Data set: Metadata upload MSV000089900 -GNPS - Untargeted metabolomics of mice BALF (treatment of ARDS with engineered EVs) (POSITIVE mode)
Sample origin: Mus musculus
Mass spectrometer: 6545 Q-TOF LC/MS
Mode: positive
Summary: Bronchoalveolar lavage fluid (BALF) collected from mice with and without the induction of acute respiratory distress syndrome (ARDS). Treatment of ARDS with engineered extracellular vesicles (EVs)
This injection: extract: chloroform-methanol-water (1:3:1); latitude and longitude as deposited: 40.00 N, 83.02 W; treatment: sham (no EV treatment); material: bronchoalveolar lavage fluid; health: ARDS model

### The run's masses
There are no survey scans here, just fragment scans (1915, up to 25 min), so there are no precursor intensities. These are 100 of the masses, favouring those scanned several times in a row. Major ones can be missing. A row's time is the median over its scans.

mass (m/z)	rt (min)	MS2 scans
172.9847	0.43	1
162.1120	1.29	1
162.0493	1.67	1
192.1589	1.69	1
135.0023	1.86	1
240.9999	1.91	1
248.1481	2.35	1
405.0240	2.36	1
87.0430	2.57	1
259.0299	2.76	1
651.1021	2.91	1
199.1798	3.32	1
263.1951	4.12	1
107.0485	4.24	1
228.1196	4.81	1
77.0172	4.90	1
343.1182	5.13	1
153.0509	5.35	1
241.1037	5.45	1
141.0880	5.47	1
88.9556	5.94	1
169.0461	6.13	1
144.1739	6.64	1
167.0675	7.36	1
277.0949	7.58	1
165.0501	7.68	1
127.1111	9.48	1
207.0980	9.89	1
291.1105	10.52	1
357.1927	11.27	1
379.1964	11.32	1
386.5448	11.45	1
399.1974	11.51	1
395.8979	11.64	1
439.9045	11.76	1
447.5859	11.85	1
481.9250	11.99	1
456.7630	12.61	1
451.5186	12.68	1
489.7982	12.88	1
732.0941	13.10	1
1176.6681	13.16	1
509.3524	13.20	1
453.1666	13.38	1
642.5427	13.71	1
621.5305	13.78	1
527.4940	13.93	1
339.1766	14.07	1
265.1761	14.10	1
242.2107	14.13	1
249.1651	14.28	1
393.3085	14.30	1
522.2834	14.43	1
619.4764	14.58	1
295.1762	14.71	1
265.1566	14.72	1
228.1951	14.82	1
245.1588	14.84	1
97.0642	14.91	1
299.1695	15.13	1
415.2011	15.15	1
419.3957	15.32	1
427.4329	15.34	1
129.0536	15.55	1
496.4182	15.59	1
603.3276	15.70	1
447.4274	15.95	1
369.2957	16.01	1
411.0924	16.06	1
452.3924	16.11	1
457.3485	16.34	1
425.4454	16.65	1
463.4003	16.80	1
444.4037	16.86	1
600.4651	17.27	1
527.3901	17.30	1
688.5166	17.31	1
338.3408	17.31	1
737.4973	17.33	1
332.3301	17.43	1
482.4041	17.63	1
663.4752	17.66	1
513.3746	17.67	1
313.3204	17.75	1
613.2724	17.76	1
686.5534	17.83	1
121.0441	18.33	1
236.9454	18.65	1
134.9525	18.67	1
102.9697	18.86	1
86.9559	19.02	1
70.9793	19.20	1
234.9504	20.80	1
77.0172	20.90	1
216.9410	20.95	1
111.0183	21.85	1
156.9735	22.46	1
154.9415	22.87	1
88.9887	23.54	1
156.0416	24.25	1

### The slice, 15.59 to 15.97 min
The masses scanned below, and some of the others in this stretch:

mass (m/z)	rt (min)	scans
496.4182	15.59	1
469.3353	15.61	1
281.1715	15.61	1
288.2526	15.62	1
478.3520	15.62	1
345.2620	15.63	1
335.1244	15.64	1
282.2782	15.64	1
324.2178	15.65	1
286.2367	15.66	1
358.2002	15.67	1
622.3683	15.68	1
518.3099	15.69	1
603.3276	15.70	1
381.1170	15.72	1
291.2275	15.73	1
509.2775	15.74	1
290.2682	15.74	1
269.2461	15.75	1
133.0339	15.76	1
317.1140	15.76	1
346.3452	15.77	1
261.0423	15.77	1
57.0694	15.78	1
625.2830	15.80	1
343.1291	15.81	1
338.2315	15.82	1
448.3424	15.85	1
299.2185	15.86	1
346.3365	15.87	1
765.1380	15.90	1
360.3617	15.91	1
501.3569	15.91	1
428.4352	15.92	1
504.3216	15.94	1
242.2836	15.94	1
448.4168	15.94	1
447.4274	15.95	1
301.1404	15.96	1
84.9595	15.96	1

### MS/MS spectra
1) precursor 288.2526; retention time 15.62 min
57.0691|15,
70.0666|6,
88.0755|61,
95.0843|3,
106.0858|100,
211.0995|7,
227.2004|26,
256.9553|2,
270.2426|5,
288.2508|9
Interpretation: [M+H]+ of Lauryl diethanolamide (C16H33NO3); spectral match. C(CC)CCCCCCCCC(=O)N(CCO)CCO Chain isomers are possible. (Lipids and lipid-like molecules / Fatty Acyls).
Assigned peaks:
57.0691: C4H9+
88.0755: C4H10NO+
95.0843: C7H11+
106.0858: C4H12NO2+
227.2004: C14H27O2+ (loss of C2H7NO)
270.2426: C16H32NO2+ (loss of H2O)
288.2508: C16H34NO3+ (precursor)

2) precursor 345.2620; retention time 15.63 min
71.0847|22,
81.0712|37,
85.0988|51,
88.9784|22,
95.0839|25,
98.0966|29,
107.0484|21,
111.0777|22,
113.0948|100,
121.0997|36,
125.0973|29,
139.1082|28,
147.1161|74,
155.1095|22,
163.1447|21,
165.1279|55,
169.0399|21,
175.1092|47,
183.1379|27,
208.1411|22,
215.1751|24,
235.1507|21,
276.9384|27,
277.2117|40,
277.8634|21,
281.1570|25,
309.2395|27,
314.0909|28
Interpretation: Tentative composition C19H37O5+. Much of the strong signal is not assigned to this ion.

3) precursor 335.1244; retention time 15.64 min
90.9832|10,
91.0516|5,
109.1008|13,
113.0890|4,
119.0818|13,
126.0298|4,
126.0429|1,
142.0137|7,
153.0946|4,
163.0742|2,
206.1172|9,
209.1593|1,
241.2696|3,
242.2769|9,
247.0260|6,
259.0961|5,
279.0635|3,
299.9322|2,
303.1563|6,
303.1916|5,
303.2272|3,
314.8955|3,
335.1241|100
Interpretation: Tentative composition C19H20NaO4+.

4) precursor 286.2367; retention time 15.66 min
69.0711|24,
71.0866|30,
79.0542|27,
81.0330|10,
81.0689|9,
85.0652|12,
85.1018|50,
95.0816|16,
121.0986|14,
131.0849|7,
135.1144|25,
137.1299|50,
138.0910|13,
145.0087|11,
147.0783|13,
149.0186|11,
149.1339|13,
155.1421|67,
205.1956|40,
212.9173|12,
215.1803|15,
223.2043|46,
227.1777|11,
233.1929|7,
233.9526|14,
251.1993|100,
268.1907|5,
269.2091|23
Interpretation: The ion is C16H32NO3+.
Assigned peaks:
79.0542: C6H7+
81.0330: C5H5O+
81.0689: C6H9+
85.0652: C5H9O+
85.1018: C6H13+
131.0849: C10H11+
138.0910: C8H12NO+
155.1421: C10H19O+
223.2043: C15H27O+ (loss of CH5NO2)
251.1993: C16H27O2+ (loss of H2O + NH3)
269.2091: C16H29O3+ (loss of NH3)

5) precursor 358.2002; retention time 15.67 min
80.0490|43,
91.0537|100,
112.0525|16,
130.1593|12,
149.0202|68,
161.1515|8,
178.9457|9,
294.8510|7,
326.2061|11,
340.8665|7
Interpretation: The ion is C21H28NO4+.
Assigned peaks:
80.0490: C5H6N+
91.0537: C7H7+
130.1593: C8H20N+

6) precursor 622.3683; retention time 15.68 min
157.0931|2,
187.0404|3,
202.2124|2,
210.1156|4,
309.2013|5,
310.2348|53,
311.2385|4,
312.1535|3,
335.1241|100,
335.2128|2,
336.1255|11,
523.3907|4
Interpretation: Tentative composition C30H57NO10P+.
Assigned peaks:
310.2348: C18H32NO3+
335.1241: C14H24O7P+
Candidates for C30H56NO10P [M+H]+, with the chance of each:
CCCCCC=CCCCCCCCC(=O)NC(COP(=O)(O)OCC(O)COC(=O)CCCCCCCC)C(=O)O: 15%
something else: 85%

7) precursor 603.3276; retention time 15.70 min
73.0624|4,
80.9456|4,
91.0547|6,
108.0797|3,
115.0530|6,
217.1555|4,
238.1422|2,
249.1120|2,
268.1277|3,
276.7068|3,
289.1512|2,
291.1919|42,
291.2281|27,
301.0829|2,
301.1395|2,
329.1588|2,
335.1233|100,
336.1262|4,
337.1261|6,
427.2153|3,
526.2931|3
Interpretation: Formula: undetermined. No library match.

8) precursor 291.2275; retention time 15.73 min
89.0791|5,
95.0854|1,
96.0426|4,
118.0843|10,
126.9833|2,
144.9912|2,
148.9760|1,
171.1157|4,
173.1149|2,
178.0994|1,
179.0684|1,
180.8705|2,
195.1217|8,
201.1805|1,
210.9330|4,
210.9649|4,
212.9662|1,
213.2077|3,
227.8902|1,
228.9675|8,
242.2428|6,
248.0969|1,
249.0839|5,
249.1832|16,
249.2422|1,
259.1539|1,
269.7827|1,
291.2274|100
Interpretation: The ion is C17H32NaO2+. This ion alone may not settle the call.

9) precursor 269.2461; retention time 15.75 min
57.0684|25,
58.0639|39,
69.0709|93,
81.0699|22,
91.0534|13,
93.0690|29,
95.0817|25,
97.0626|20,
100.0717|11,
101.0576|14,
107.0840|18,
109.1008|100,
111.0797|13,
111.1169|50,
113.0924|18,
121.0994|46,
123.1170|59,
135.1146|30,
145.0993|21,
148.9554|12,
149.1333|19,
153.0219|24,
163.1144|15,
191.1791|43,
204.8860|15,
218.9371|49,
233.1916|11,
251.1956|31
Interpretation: The ion is C17H33O2+. Much of the strong signal is not assigned to this ion.

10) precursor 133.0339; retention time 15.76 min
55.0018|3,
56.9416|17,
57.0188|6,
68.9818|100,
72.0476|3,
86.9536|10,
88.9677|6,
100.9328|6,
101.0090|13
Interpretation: Probably not a sample metabolite as such: magnesium adduct ion, MgC3H9O4+.

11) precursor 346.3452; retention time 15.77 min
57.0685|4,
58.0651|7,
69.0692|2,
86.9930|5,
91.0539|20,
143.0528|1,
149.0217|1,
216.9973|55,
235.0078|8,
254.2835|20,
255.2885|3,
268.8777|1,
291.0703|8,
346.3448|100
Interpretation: Formula: undetermined. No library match.

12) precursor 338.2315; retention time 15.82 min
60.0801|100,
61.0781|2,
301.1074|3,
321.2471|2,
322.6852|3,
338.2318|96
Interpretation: Tentative composition C19H32NO4+.
Assigned peaks:
60.0801: C3H10N+
338.2318: C19H32NO4+ (precursor)

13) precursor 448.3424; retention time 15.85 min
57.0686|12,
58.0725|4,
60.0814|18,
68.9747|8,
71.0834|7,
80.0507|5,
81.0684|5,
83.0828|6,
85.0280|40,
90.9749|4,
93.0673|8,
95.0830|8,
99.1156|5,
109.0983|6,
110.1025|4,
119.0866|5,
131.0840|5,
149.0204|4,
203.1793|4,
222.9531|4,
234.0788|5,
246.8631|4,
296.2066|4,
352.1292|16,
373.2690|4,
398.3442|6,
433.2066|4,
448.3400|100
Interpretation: Tentative composition C27H46NO4+.

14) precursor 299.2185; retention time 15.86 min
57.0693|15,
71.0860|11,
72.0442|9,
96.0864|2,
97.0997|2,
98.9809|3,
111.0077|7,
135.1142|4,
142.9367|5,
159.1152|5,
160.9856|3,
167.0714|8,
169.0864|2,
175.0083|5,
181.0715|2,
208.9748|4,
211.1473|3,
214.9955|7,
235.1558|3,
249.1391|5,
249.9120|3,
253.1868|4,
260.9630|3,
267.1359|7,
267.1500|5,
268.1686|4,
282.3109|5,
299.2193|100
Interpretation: Formula: undetermined. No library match.

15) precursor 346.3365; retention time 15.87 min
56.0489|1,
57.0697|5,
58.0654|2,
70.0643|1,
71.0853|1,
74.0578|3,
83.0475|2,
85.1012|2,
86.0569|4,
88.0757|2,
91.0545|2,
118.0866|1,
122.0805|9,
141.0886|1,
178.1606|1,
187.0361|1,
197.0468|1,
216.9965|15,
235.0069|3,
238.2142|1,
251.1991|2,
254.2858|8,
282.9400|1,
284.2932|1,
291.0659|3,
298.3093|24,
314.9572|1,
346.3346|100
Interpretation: Formula: undetermined. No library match.

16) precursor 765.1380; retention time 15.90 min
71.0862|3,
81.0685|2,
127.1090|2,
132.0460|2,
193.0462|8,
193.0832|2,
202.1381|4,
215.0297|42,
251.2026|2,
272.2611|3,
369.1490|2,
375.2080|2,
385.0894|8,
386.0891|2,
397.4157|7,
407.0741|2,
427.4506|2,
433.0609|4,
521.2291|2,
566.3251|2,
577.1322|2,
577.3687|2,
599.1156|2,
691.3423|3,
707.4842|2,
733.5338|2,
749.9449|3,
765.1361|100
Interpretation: Tentative composition C38H30NaO16+.
Assigned peaks:
71.0862: C5H11+
193.0462: C8H10NaO4+
193.0832: C9H14NaO3+
215.0297: C10H8NaO4+
433.0609: C16H17O14+
765.1361: C38H30NaO16+ (precursor)
Candidates for C38H30O16 [M+Na]+, with the chance of each:
O=C(O)c1ccc(C(=O)OCCOC(=O)c2ccc(C(=O)OCCOC(=O)c3ccc(C(=O)OCCOC(=O)c4ccc(C(=O)O)cc4)cc3)cc2)cc1: 31%
something else: 69%

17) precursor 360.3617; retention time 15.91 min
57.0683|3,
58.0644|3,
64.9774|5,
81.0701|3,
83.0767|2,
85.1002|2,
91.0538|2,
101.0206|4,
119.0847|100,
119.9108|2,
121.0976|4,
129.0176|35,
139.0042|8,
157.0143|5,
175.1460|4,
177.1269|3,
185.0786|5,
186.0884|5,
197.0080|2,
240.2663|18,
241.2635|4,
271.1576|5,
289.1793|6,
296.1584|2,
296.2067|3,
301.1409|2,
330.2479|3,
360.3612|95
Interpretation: The ion is C25H46N+.
Assigned peaks:
119.0847: C9H11+
240.2663: C16H34N+
360.3612: C25H46N+ (precursor)

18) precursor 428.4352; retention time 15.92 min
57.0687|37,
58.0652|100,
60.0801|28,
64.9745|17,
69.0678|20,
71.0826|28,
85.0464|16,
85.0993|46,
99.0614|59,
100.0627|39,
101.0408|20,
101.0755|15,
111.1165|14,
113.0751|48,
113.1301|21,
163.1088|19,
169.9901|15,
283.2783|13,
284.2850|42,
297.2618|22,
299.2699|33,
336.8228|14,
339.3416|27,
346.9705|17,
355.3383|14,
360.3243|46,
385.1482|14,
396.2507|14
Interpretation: Formula: undetermined. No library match.

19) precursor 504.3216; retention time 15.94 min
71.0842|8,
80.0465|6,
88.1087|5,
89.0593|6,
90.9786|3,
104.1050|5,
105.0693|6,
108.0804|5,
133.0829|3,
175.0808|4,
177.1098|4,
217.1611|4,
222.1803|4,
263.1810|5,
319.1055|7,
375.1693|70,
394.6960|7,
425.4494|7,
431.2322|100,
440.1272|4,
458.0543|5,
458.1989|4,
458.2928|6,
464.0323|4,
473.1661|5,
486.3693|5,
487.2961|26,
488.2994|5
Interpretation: Ion C29H47NO4P+, likely [M+NH4]+ of C29H43O4P; structure open.
Assigned peaks:
105.0693: C8H9+
375.1693: C21H28O4P+
431.2322: C25H36O4P+ (loss of C4H11N)
487.2961: C29H44O4P+ (loss of NH3)
Candidates for C29H43O4P [M+NH4]+, with the chance of each:
CC(C)(C)c1cc2c(c(C(C)(C)C)c1)OP(=O)(O)Oc1c(cc(C(C)(C)C)cc1C(C)(C)C)C2: 42%
COP1(=O)Oc2c(cc(C(C)(C)C)cc2C(C)(C)C)-c2cc(C(C)(C)C)cc(C(C)(C)C)c2O1: 20%
something else: 38%

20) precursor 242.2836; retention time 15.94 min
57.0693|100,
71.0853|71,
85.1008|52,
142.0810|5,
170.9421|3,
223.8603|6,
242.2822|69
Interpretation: The ion is C16H36N+. Class: Organonitrogen compounds.
Assigned peaks:
57.0693: C4H9+
71.0853: C5H11+
85.1008: C6H13+
242.2822: C16H36N+ (precursor)

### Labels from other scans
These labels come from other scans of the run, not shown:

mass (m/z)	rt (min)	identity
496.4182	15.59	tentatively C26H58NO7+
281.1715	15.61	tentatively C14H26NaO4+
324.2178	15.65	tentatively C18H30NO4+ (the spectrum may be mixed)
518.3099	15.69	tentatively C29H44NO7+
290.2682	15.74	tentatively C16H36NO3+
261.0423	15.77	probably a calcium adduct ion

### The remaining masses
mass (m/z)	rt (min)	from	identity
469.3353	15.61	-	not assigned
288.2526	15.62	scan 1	putatively Lauryl diethanolamide or an isomer, C16H33NO3 [M+H]+, usually a lab contaminant
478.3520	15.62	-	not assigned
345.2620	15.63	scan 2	tentatively C19H37O5+ (the spectrum may be mixed)
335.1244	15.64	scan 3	tentatively C19H20NaO4+
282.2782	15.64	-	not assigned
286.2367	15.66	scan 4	C16H32NO3+
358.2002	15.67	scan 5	C21H28NO4+
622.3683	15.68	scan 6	tentatively C30H57NO10P+
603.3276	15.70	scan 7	not assigned
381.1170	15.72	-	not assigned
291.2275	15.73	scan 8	probably C17H32NaO2+
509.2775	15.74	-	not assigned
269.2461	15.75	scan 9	probably C17H33O2+ (the spectrum may be mixed)
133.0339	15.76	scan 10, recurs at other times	probably a magnesium adduct ion (perhaps background, or a peak's tail)
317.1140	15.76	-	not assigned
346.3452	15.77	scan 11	not assigned
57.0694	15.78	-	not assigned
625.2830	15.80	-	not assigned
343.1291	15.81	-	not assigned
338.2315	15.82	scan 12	tentatively C19H32NO4+
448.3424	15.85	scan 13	tentatively C27H46NO4+
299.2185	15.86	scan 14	not assigned
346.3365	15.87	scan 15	not assigned
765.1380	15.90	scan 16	tentatively C38H30NaO16+
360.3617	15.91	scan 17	C25H46N+
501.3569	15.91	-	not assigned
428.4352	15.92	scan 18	not assigned
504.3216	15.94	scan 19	probably C29H43O4P [M+NH4]+
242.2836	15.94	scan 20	C16H36N+
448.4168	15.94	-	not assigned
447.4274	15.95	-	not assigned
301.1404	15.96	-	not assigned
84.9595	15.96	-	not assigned